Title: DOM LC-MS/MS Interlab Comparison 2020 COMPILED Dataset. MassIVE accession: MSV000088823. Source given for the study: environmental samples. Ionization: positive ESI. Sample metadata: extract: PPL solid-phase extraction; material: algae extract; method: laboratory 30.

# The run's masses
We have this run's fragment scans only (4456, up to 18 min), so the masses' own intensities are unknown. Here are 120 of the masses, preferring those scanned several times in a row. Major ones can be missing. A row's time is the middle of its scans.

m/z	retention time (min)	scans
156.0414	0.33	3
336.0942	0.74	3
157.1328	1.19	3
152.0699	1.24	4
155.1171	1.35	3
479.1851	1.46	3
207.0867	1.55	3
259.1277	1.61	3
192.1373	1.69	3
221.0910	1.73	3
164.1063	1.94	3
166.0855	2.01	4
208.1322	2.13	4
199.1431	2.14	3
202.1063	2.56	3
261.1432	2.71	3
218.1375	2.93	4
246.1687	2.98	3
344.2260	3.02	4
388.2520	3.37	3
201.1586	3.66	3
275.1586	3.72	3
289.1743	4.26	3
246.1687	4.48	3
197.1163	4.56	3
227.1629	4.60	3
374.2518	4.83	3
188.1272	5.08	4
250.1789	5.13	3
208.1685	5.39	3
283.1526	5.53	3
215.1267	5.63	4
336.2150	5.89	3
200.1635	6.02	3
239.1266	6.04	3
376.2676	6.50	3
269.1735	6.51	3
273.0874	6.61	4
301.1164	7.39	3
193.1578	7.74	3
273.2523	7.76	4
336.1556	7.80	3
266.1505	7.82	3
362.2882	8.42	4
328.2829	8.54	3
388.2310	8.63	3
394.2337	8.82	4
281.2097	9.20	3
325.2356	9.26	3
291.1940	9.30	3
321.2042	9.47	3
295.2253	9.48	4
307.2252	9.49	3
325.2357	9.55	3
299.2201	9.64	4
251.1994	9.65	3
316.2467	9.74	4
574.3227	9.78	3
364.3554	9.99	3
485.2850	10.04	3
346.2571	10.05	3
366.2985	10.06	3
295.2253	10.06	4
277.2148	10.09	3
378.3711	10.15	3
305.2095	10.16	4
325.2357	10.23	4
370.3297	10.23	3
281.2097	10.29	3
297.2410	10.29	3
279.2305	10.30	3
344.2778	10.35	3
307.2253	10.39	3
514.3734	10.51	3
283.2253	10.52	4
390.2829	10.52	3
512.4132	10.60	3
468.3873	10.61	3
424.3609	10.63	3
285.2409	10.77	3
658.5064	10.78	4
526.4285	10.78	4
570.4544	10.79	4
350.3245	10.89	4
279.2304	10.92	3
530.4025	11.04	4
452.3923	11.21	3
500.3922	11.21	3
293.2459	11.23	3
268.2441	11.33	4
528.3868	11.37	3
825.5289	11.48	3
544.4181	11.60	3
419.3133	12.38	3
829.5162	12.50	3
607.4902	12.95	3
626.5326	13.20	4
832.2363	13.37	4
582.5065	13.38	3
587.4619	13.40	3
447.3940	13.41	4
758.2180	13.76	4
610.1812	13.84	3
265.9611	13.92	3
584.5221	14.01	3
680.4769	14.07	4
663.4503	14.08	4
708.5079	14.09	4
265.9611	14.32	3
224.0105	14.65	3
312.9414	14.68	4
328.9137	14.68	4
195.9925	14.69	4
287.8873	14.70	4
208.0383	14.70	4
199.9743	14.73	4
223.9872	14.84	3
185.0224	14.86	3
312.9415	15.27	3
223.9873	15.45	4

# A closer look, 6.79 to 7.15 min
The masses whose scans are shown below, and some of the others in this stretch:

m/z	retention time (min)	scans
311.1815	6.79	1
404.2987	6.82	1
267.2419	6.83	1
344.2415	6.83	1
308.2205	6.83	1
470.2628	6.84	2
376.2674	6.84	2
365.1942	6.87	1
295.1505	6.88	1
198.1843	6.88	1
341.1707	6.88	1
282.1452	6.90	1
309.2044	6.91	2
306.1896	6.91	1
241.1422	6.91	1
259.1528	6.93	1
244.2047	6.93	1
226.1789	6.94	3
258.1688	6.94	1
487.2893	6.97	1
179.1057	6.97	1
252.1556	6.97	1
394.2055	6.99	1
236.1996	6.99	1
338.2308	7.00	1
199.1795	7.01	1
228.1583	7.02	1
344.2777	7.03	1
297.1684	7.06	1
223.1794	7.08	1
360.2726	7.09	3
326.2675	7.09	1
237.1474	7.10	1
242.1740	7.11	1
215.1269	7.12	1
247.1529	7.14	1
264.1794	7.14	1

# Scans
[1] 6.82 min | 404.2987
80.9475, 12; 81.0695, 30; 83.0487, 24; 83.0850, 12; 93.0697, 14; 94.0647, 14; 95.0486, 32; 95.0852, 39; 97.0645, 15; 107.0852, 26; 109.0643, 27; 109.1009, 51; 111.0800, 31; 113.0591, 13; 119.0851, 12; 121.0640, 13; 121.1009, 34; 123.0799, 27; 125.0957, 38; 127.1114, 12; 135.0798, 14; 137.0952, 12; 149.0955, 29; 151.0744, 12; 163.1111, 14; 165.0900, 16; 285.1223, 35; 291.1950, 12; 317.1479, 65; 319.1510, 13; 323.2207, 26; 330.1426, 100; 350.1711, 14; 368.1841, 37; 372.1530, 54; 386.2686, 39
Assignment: Fragments with one fitting formula: 165.0900 C10H13O2+, 163.1111 C11H15O+, 149.0955 C10H13O+, 137.0952 C9H13O+, 135.0798 C9H11O+, 127.1114 C8H15O+, 125.0957 C8H13O+, 123.0799 C8H11O+, 121.1009 C9H13+, 121.0640 C8H9O+, 119.0851 C9H11+, 113.0591 C6H9O2+, 111.0800 C7H11O+, 109.1009 C8H13+, 109.0643 C7H9O+, 107.0852 C8H11+, 97.0645 C6H9O+, 95.0852 C7H11+, 95.0486 C6H7O+, 94.0647 C6H8N+, 93.0697 C7H9+, 83.0850 C6H11+, 83.0487 C5H7O+, 81.0695 C6H9+. Formula: undetermined. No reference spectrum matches.

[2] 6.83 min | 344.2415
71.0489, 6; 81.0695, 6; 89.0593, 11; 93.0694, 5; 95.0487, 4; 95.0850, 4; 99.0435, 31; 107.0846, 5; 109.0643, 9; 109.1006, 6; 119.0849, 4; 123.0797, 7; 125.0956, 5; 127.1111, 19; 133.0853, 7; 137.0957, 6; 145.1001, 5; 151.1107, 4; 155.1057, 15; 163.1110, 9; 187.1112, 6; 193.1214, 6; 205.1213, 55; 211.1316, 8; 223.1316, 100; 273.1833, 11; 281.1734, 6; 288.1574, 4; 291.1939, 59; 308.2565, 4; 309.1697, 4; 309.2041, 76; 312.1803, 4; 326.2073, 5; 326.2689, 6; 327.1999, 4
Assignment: Likely formula C18H30O5 ([M+NH4]+, ion C18H34NO5+). Estimated probability 0.91.
Annotated peaks: 71.0489: C4H7O+; 81.0695: C6H9+; 93.0694: C7H9+; 95.0487: C6H7O+; 95.0850: C7H11+; 99.0435: C5H7O2+; 107.0846: C8H11+; 109.0643: C7H9O+; 109.1006: C8H13+; 123.0797: C8H11O+; 125.0956: C8H13O+; 127.1111: C8H15O+; 137.0957: C9H13O+; 145.1001: C11H13+; 155.1057: C9H15O2+ (C9H19NO3 lost); 163.1110: C11H15O+; 187.1112: C13H15O+; 211.1316: C12H19O3+ (C6H15NO2 lost); 273.1833: C18H25O2+; 281.1734: C16H25O4+; 291.1939: C18H27O3+ (2 H2O + NH3 lost); 309.2041: C18H29O4+ (H2O + NH3 lost)

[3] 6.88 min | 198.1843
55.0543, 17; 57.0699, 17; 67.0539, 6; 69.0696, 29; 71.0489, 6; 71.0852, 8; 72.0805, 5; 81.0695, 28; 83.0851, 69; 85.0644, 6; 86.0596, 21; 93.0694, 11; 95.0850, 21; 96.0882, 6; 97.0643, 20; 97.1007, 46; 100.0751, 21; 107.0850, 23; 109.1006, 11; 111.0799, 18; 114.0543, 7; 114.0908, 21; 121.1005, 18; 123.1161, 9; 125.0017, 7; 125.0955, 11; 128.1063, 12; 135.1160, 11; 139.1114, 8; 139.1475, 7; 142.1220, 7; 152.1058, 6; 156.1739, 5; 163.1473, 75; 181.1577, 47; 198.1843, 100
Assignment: Composition C12H24NO+; not identified further. Estimated probability 1.00.
Annotated peaks: 55.0543: C4H7+ (C8H17NO lost); 57.0699: C4H9+ (C8H15NO lost); 67.0539: C5H7+ (C7H17NO lost); 69.0696: C5H9+ (C7H15NO lost); 71.0489: C4H7O+ (C8H17N lost); 71.0852: C5H11+ (C7H13NO lost); 72.0805: C4H10N+ (C8H14O lost); 81.0695: C6H9+ (C6H15NO lost); 83.0851: C6H11+ (C6H13NO lost); 85.0644: C5H9O+ (C7H15N lost); 86.0596: C4H8NO+ (C8H16 lost); 93.0694: C7H9+; 95.0850: C7H11+ (C5H13NO lost); 97.0643: C6H9O+ (C6H15N lost); 97.1007: C7H13+ (C5H11NO lost); 100.0751: C5H10NO+ (C7H14 lost); 107.0850: C8H11+; 109.1006: C8H13+ (C4H11NO lost); 111.0799: C7H11O+ (C5H13N lost); 114.0908: C6H12NO+ (C6H12 lost); 121.1005: C9H13+; 123.1161: C9H15+ (C3H9NO lost); 125.0955: C8H13O+ (C4H11N lost); 128.1063: C7H14NO+ (C5H10 lost); 135.1160: C10H15+; 139.1114: C9H15O+ (C3H9N lost); 139.1475: C10H19+ (C2H5NO lost); 142.1220: C8H16NO+ (C4H8 lost); 156.1739: C10H22N+ (C2H2O lost); 163.1473: C12H19+ (H2O + NH3 lost); 181.1577: C12H21O+ (NH3 lost); 198.1843: C12H24NO+ (precursor)

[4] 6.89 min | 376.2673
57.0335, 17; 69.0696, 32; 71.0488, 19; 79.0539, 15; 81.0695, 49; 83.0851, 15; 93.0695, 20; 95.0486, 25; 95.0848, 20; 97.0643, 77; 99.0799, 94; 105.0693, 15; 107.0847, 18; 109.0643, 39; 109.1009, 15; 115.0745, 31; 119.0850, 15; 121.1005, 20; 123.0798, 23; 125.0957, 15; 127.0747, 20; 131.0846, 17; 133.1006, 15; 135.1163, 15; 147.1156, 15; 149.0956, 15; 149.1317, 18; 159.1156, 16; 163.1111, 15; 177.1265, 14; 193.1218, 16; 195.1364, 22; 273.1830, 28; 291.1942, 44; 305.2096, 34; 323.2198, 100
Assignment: Likely formula C19H34O6 ([M+NH4]+, ion C19H38NO6+). Estimated probability 0.94.
Annotated peaks: 57.0335: C3H5O+; 69.0696: C5H9+; 71.0488: C4H7O+; 79.0539: C6H7+; 81.0695: C6H9+; 83.0851: C6H11+; 93.0695: C7H9+; 95.0486: C6H7O+; 95.0848: C7H11+; 97.0643: C6H9O+; 99.0799: C6H11O+; 105.0693: C8H9+; 107.0847: C8H11+; 109.0643: C7H9O+; 109.1009: C8H13+; 115.0745: C6H11O2+; 119.0850: C9H11+; 121.1005: C9H13+; 123.0798: C8H11O+; 125.0957: C8H13O+; 127.0747: C7H11O2+; 131.0846: C10H11+; 133.1006: C10H13+; 135.1163: C10H15+; 147.1156: C11H15+; 149.0956: C10H13O+; 149.1317: C11H17+; 159.1156: C12H15+; 163.1111: C11H15O+; 177.1265: C12H17O+; 193.1218: C12H17O2+; 195.1364: C12H19O2+; 273.1830: C18H25O2+; 291.1942: C18H27O3+; 305.2096: C19H29O3+; 323.2198: C19H31O4+ (2 H2O + NH3 lost)

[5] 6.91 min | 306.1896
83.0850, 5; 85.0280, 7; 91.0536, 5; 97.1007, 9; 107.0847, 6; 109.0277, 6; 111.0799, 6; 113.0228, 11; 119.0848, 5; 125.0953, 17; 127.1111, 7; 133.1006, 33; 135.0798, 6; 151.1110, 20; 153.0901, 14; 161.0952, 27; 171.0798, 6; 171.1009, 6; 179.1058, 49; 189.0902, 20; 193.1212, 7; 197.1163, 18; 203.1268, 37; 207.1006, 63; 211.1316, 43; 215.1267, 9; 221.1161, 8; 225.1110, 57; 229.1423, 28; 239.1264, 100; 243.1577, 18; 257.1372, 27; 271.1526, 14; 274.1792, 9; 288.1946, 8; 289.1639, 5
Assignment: Likely formula C14H24O6 ([M+NH4]+, ion C14H28NO6+). Estimated probability 1.00.
Annotated peaks: 83.0850: C6H11+; 85.0280: C4H5O2+; 91.0536: C7H7+; 97.1007: C7H13+; 107.0847: C8H11+; 109.0277: C6H5O2+; 111.0799: C7H11O+ (C7H17NO5 lost); 113.0228: C5H5O3+; 119.0848: C9H11+; 125.0953: C8H13O+ (C6H15NO5 lost); 127.1111: C8H15O+ (C6H13NO5 lost); 133.1006: C10H13+; 135.0798: C9H11O+; 151.1110: C10H15O+; 153.0901: C9H13O2+; 161.0952: C11H13O+; 171.1009: C9H15O3+ (C5H13NO3 lost); 179.1058: C11H15O2+; 189.0902: C12H13O2+; 193.1212: C12H17O2+; 197.1163: C11H17O3+; 203.1268: C10H19O4+ (C4H9NO2 lost); 207.1006: C12H15O3+; 211.1316: C12H19O3+; 215.1267: C11H19O4+ (C3H9NO2 lost); 221.1161: C13H17O3+; 225.1110: C12H17O4+; 229.1423: C12H21O4+ (C2H7NO2 lost); 239.1264: C13H19O4+; 243.1577: C13H23O4+ (CH5NO2 lost); 257.1372: C13H21O5+; 271.1526: C14H23O5+ (H2O + NH3 lost); 289.1639: C14H25O6+ (NH3 lost)

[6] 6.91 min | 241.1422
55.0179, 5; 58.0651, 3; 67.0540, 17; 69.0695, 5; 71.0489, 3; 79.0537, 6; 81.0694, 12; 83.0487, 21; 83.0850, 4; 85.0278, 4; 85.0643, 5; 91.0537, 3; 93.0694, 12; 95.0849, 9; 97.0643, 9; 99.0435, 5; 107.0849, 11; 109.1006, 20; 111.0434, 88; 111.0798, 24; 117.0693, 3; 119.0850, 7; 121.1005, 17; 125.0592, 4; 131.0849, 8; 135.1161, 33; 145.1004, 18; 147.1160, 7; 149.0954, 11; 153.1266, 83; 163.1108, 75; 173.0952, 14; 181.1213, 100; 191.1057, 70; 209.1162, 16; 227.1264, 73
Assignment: Composition C13H21O4+; not identified further. Estimated probability 0.99.
Annotated peaks: 55.0179: C3H3O+ (C10H18O3 lost); 67.0540: C5H7+ (C8H14O4 lost); 69.0695: C5H9+ (C8H12O4 lost); 79.0537: C6H7+ (C7H14O4 lost); 81.0694: C6H9+ (C7H12O4 lost); 83.0487: C5H7O+ (C8H14O3 lost); 85.0643: C5H9O+ (C8H12O3 lost); 93.0694: C7H9+ (C6H12O4 lost); 95.0849: C7H11+ (C6H10O4 lost); 97.0643: C6H9O+ (C7H12O3 lost); 99.0435: C5H7O2+ (C8H14O2 lost); 107.0849: C8H11+ (C5H10O4 lost); 109.1006: C8H13+ (C5H8O4 lost); 111.0434: C6H7O2+ (C7H14O2 lost); 111.0798: C7H11O+ (C6H10O3 lost); 119.0850: C9H11+ (C4H10O4 lost); 121.1005: C9H13+ (C4H8O4 lost); 131.0849: C10H11+; 135.1161: C10H15+ (C3H6O4 lost); 145.1004: C11H13+; 147.1160: C11H15+ (C2H6O4 lost); 149.0954: C10H13O+ (C3H8O3 lost); 153.1266: C10H17O+ (C3H4O3 lost); 163.1108: C11H15O+ (C2H6O3 lost); 173.0952: C12H13O+; 181.1213: C11H17O2+ (C2H4O2 lost); 191.1057: C12H15O2+; 209.1162: C12H17O3+ (CH4O lost); 227.1264: C12H19O4+ (CH2 lost)

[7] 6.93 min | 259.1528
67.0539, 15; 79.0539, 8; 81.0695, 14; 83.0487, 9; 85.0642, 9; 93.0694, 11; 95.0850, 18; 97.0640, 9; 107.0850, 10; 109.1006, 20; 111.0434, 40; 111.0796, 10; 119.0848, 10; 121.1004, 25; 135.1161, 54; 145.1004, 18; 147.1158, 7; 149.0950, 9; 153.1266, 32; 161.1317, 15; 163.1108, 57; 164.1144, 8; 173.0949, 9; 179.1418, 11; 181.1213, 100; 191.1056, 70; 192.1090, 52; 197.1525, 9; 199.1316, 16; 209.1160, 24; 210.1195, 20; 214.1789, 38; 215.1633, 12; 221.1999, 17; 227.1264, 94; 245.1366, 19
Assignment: Likely formula C13H22O5 ([M+H]+, ion C13H23O5+). Estimated probability 0.96.
Annotated peaks: 67.0539: C5H7+ (C8H16O5 lost); 79.0539: C6H7+ (C7H16O5 lost); 81.0695: C6H9+ (C7H14O5 lost); 83.0487: C5H7O+ (C8H16O4 lost); 85.0642: C5H9O+ (C8H14O4 lost); 93.0694: C7H9+ (C6H14O5 lost); 95.0850: C7H11+ (C6H12O5 lost); 97.0640: C6H9O+ (C7H14O4 lost); 107.0850: C8H11+ (C5H12O5 lost); 109.1006: C8H13+ (C5H10O5 lost); 111.0434: C6H7O2+ (C7H16O3 lost); 111.0796: C7H11O+ (C6H12O4 lost); 119.0848: C9H11+; 121.1004: C9H13+ (C4H10O5 lost); 135.1161: C10H15+ (C3H8O5 lost); 145.1004: C11H13+; 147.1158: C11H15+; 149.0950: C10H13O+; 153.1266: C10H17O+ (C3H6O4 lost); 161.1317: C12H17+; 163.1108: C11H15O+; 173.0949: C12H13O+; 179.1418: C12H19O+ (CH4O4 lost); 181.1213: C11H17O2+ (C2H6O3 lost); 191.1056: C12H15O2+; 197.1525: C12H21O2+ (CH2O3 lost); 199.1316: C11H19O3+ (C2H4O2 lost); 209.1160: C12H17O3+; 215.1633: C12H23O3+ (CO2 lost); 227.1264: C12H19O4+ (CH4O lost); 245.1366: C12H21O5+ (CH2 lost)

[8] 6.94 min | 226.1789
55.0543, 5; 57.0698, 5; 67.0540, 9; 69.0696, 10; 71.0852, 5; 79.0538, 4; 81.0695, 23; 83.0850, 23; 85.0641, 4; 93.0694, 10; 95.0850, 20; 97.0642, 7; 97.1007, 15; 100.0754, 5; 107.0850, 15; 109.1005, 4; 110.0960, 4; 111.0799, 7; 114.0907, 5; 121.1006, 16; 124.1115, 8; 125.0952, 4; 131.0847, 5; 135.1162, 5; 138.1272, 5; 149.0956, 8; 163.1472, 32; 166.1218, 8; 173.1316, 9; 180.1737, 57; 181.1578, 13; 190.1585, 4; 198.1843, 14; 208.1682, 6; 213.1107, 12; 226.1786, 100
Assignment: Composition C13H24NO2+; not identified further. Estimated probability 1.00.
Annotated peaks: 55.0543: C4H7+ (C9H17NO2 lost); 57.0698: C4H9+ (C9H15NO2 lost); 67.0540: C5H7+ (C8H17NO2 lost); 69.0696: C5H9+ (C8H15NO2 lost); 71.0852: C5H11+ (C8H13NO2 lost); 79.0538: C6H7+ (C7H17NO2 lost); 81.0695: C6H9+ (C7H15NO2 lost); 83.0850: C6H11+ (C7H13NO2 lost); 85.0641: C5H9O+ (C8H15NO lost); 93.0694: C7H9+ (C6H15NO2 lost); 95.0850: C7H11+ (C6H13NO2 lost); 97.0642: C6H9O+ (C7H15NO lost); 97.1007: C7H13+ (C6H11NO2 lost); 100.0754: C5H10NO+ (C8H14O lost); 107.0850: C8H11+ (C5H13NO2 lost); 109.1005: C8H13+ (C5H11NO2 lost); 110.0960: C7H12N+ (C6H12O2 lost); 111.0799: C7H11O+ (C6H13NO lost); 114.0907: C6H12NO+ (C7H12O lost); 121.1006: C9H13+ (C4H11NO2 lost); 124.1115: C8H14N+ (C5H10O2 lost); 125.0952: C8H13O+ (C5H11NO lost); 131.0847: C10H11+; 135.1162: C10H15+ (C3H9NO2 lost); 138.1272: C9H16N+ (C4H8O2 lost); 149.0956: C10H13O+; 163.1472: C12H19+ (CH5NO2 lost); 166.1218: C10H16NO+ (C3H8O lost); 173.1316: C13H17+ (2 H2O + NH3 lost); 180.1737: C12H22N+ (CH2O2 lost); 181.1578: C12H21O+ (CH3NO lost); 190.1585: C13H20N+ (2 H2O lost); 198.1843: C12H24NO+ (CO lost); 208.1682: C13H22NO+ (H2O lost); 226.1786: C13H24NO2+ (precursor)

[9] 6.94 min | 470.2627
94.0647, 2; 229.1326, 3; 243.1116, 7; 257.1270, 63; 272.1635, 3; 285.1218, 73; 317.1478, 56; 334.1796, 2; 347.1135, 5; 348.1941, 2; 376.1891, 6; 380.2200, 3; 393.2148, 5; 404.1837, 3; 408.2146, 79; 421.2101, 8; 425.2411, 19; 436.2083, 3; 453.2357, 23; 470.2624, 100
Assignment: Composition C26H36N3O5+; not identified further. Estimated probability 0.92.
Annotated peaks: 243.1116: C14H15N2O2+; 257.1270: C15H17N2O2+; 285.1218: C16H17N2O3+ (C10H19NO2 lost); 317.1478: C17H21N2O4+ (C9H15NO lost); 376.1891: C24H26NO3+; 393.2148: C24H29N2O3+ (C2H7NO2 lost); 408.2146: C25H30NO4+ (CH6N2O lost); 421.2101: C25H29N2O4+; 425.2411: C25H33N2O4+ (CH3NO lost); 453.2357: C26H33N2O5+ (NH3 lost); 470.2624: C26H36N3O5+ (precursor)

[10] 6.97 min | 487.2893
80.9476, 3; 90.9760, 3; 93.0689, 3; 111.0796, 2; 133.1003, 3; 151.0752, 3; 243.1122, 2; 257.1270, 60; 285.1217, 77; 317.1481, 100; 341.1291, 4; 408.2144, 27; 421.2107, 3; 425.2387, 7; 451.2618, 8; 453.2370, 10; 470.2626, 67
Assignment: Best ion formula, uncertain: C26H39N4O5+. Estimated probability 0.86. Class: Carboxylic acids and derivatives.
Annotated peaks: 257.1270: C15H17N2O2+; 285.1217: C16H17N2O3+; 317.1481: C17H21N2O4+ (C9H18N2O lost); 408.2144: C25H30NO4+; 470.2626: C26H36N3O5+ (NH3 lost)

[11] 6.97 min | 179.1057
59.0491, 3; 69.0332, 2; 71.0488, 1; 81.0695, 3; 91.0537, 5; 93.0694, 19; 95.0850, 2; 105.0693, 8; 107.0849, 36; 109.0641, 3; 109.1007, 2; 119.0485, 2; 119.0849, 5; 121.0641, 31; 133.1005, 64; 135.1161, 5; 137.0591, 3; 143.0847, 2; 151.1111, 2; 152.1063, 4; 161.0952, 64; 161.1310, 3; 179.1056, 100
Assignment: Composition C11H15O2+; not identified further. Estimated probability 1.00.
Annotated peaks: 59.0491: C3H7O+ (C8H8O lost); 81.0695: C6H9+ (C5H6O2 lost); 91.0537: C7H7+ (C4H8O2 lost); 93.0694: C7H9+ (C4H6O2 lost); 105.0693: C8H9+ (C3H6O2 lost); 107.0849: C8H11+ (C3H4O2 lost); 109.0641: C7H9O+ (C4H6O lost); 119.0849: C9H11+ (C2H4O2 lost); 121.0641: C8H9O+ (C3H6O lost); 133.1005: C10H13+ (CH2O2 lost); 135.1161: C10H15+ (CO2 lost); 137.0591: C8H9O2+ (C3H6 lost); 161.0952: C11H13O+ (H2O lost); 179.1056: C11H15O2+ (precursor)

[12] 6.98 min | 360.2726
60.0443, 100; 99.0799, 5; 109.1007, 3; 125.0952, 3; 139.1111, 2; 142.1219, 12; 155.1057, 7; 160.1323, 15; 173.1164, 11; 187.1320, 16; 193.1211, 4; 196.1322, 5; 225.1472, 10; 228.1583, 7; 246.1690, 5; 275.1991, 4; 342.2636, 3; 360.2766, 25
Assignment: Likely formula C19H37NO5 ([M+H]+, ion C19H38NO5+). Estimated probability 0.86.
Annotated peaks: 60.0443: C2H6NO+; 99.0799: C6H11O+; 142.1219: C8H16NO+; 155.1057: C9H15O2+; 160.1323: C8H18NO2+; 173.1164: C9H17O3+ (C10H21NO2 lost); 187.1320: C10H19O3+ (C9H19NO2 lost); 196.1322: C11H18NO2+; 228.1583: C12H22NO3+ (C7H16O2 lost); 246.1690: C12H24NO4+ (C7H14O lost); 360.2766: C19H38NO5+ (precursor)

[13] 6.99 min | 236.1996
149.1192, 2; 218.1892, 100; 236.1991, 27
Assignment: Likely formula C15H25NO ([M+H]+, ion C15H26NO+). Estimated probability 0.90.
Annotated peaks: 218.1892: C15H24N+ (H2O lost); 236.1991: C15H26NO+ (precursor)

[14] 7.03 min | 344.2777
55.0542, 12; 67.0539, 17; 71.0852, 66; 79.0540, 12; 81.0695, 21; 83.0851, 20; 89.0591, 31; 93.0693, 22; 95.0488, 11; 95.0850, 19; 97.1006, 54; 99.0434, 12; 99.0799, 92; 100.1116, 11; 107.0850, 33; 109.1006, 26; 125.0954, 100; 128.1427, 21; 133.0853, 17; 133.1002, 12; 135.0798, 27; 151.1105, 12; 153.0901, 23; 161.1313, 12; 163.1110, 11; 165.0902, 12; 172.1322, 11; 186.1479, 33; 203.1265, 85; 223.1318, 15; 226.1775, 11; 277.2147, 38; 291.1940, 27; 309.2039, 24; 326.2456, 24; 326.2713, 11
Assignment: Composition C19H38NO4+; not identified further. Estimated probability 0.96.
Annotated peaks: 55.0542: C4H7+; 67.0539: C5H7+; 71.0852: C5H11+; 79.0540: C6H7+; 81.0695: C6H9+; 83.0851: C6H11+; 93.0693: C7H9+; 95.0488: C6H7O+; 95.0850: C7H11+; 97.1006: C7H13+; 99.0434: C5H7O2+; 99.0799: C6H11O+; 107.0850: C8H11+; 109.1006: C8H13+; 125.0954: C8H13O+; 133.1002: C10H13+; 135.0798: C9H11O+; 151.1105: C10H15O+; 153.0901: C9H13O2+; 161.1313: C12H17+; 163.1110: C11H15O+; 165.0902: C10H13O2+; 172.1322: C9H18NO2+ (C10H20O2 lost); 186.1479: C10H20NO2+ (C9H18O2 lost); 203.1265: C10H19O4+ (C9H19N lost); 277.2147: C18H29O2+

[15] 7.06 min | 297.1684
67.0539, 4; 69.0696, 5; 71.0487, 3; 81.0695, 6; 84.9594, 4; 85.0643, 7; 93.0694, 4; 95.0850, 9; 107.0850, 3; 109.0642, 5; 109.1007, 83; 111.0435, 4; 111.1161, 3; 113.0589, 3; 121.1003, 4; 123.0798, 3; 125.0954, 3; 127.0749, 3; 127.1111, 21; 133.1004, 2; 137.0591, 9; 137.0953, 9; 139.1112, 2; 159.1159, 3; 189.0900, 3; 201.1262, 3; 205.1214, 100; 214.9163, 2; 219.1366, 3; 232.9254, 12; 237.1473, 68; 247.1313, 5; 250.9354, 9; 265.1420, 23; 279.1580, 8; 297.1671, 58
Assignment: Composition C16H25O5+; not identified further. Estimated probability 0.99.
Annotated peaks: 69.0696: C5H9+; 81.0695: C6H9+; 85.0643: C5H9O+; 95.0850: C7H11+; 109.0642: C7H9O+ (C9H16O4 lost); 109.1007: C8H13+ (C8H12O5 lost); 127.1111: C8H15O+ (C8H10O4 lost); 137.0591: C8H9O2+ (C8H16O3 lost); 137.0953: C9H13O+ (C7H12O4 lost); 205.1214: C13H17O2+ (C3H8O3 lost); 237.1473: C14H21O3+ (C2H4O2 lost); 247.1313: C15H19O3+; 265.1420: C15H21O4+ (CH4O lost); 279.1580: C16H23O4+ (H2O lost); 297.1671: C16H25O5+ (precursor)

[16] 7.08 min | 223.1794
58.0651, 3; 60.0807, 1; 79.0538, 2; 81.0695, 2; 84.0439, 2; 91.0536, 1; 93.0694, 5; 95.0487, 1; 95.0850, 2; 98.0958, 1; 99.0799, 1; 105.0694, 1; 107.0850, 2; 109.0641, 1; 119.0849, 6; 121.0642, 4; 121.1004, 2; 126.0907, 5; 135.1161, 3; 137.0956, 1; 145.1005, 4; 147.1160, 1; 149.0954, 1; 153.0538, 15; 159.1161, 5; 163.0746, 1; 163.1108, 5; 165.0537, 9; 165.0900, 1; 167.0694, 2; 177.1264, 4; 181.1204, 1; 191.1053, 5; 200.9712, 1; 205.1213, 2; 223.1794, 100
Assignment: Fragments with one fitting formula: 163.1108 C11H15O+, 149.0954 C10H13O+, 147.1160 C11H15+, 137.0956 C9H13O+, 135.1161 C10H15+, 126.0907 C7H12NO+, 121.1004 C9H13+, 121.0642 C8H9O+, 119.0849 C9H11+, 109.0641 C7H9O+, 107.0850 C8H11+, 105.0694 C8H9+, 99.0799 C6H11O+, 98.0958 C6H12N+, 95.0850 C7H11+, 95.0487 C6H7O+, 93.0694 C7H9+, 91.0536 C7H7+, 84.0439 C4H6NO+, 81.0695 C6H9+, 79.0538 C6H7+, 60.0807 C3H10N+, 58.0651 C3H8N+. Often a marker: 84.0439 (glutamate or glutamine fragment); isomers are possible. Formula: undetermined. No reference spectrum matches.

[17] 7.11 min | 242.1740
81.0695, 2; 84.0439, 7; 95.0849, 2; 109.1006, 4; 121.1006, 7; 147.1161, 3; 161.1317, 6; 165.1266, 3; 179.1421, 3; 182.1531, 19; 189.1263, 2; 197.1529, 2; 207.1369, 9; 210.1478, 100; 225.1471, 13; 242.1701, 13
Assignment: Composition C13H24NO3+; not identified further. Estimated probability 1.00.
Annotated peaks: 84.0439: C4H6NO+ (C9H18O2 lost); 121.1006: C9H13+ (C4H11NO3 lost); 161.1317: C12H17+; 182.1531: C11H20NO+ (C2H4O2 lost); 207.1369: C13H19O2+ (H2O + NH3 lost); 210.1478: C12H20NO2+ (CH4O lost); 225.1471: C13H21O3+ (NH3 lost)

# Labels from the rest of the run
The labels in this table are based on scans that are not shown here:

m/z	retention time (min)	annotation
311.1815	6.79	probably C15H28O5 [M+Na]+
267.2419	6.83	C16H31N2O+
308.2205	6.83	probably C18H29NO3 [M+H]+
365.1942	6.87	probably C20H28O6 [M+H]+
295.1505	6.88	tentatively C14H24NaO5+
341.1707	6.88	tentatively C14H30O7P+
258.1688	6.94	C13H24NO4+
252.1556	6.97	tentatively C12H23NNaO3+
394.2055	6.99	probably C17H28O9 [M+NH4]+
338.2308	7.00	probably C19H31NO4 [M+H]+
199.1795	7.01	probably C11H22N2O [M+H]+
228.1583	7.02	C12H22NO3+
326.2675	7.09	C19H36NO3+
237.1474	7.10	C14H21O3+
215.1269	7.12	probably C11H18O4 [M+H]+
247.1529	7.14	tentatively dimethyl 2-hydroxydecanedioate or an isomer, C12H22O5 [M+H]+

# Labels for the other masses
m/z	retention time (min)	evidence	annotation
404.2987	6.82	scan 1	unlabelled
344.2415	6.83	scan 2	probably C18H30O5 [M+NH4]+
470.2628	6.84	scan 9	C26H36N3O5+
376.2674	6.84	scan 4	probably C19H34O6 [M+NH4]+
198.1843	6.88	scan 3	C12H24NO+
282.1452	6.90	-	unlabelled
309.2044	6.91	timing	probably [M+H-H2O]+ of the molecule that gives 344.2415 (C18H30O5)
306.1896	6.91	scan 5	probably C14H24O6 [M+NH4]+
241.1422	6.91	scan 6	C13H21O4+
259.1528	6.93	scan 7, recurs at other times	probably C13H22O5 [M+H]+ (perhaps background, or a peak's tail)
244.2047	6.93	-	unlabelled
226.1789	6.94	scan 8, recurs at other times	C13H24NO2+ (perhaps background, or a peak's tail)
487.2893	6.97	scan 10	tentatively C26H39N4O5+
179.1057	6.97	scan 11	C11H15O2+
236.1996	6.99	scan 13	probably C15H25NO [M+H]+
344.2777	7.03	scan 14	C19H38NO4+
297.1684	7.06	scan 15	C16H25O5+
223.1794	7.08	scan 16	unlabelled
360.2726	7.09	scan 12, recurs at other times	probably C19H37NO5 [M+H]+ (perhaps background, or a peak's tail)
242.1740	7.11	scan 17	C13H24NO3+
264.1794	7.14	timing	probably [M+NH4]+ of the molecule that gives 247.1529 (tentatively dimethyl 2-hydroxydecanedioate or an isomer)

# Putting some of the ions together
- At 6.83 min, 2 masses probably come from one molecule, C18H30O5: 344.2415 [M+NH4]+ and 309.2044 [M+H-H2O]+.
- At 7.14 min, 2 masses probably come from one molecule, tentatively dimethyl 2-hydroxydecanedioate or an isomer (C12H22O5): 247.1529 [M+H]+ and 264.1794 [M+NH4]+.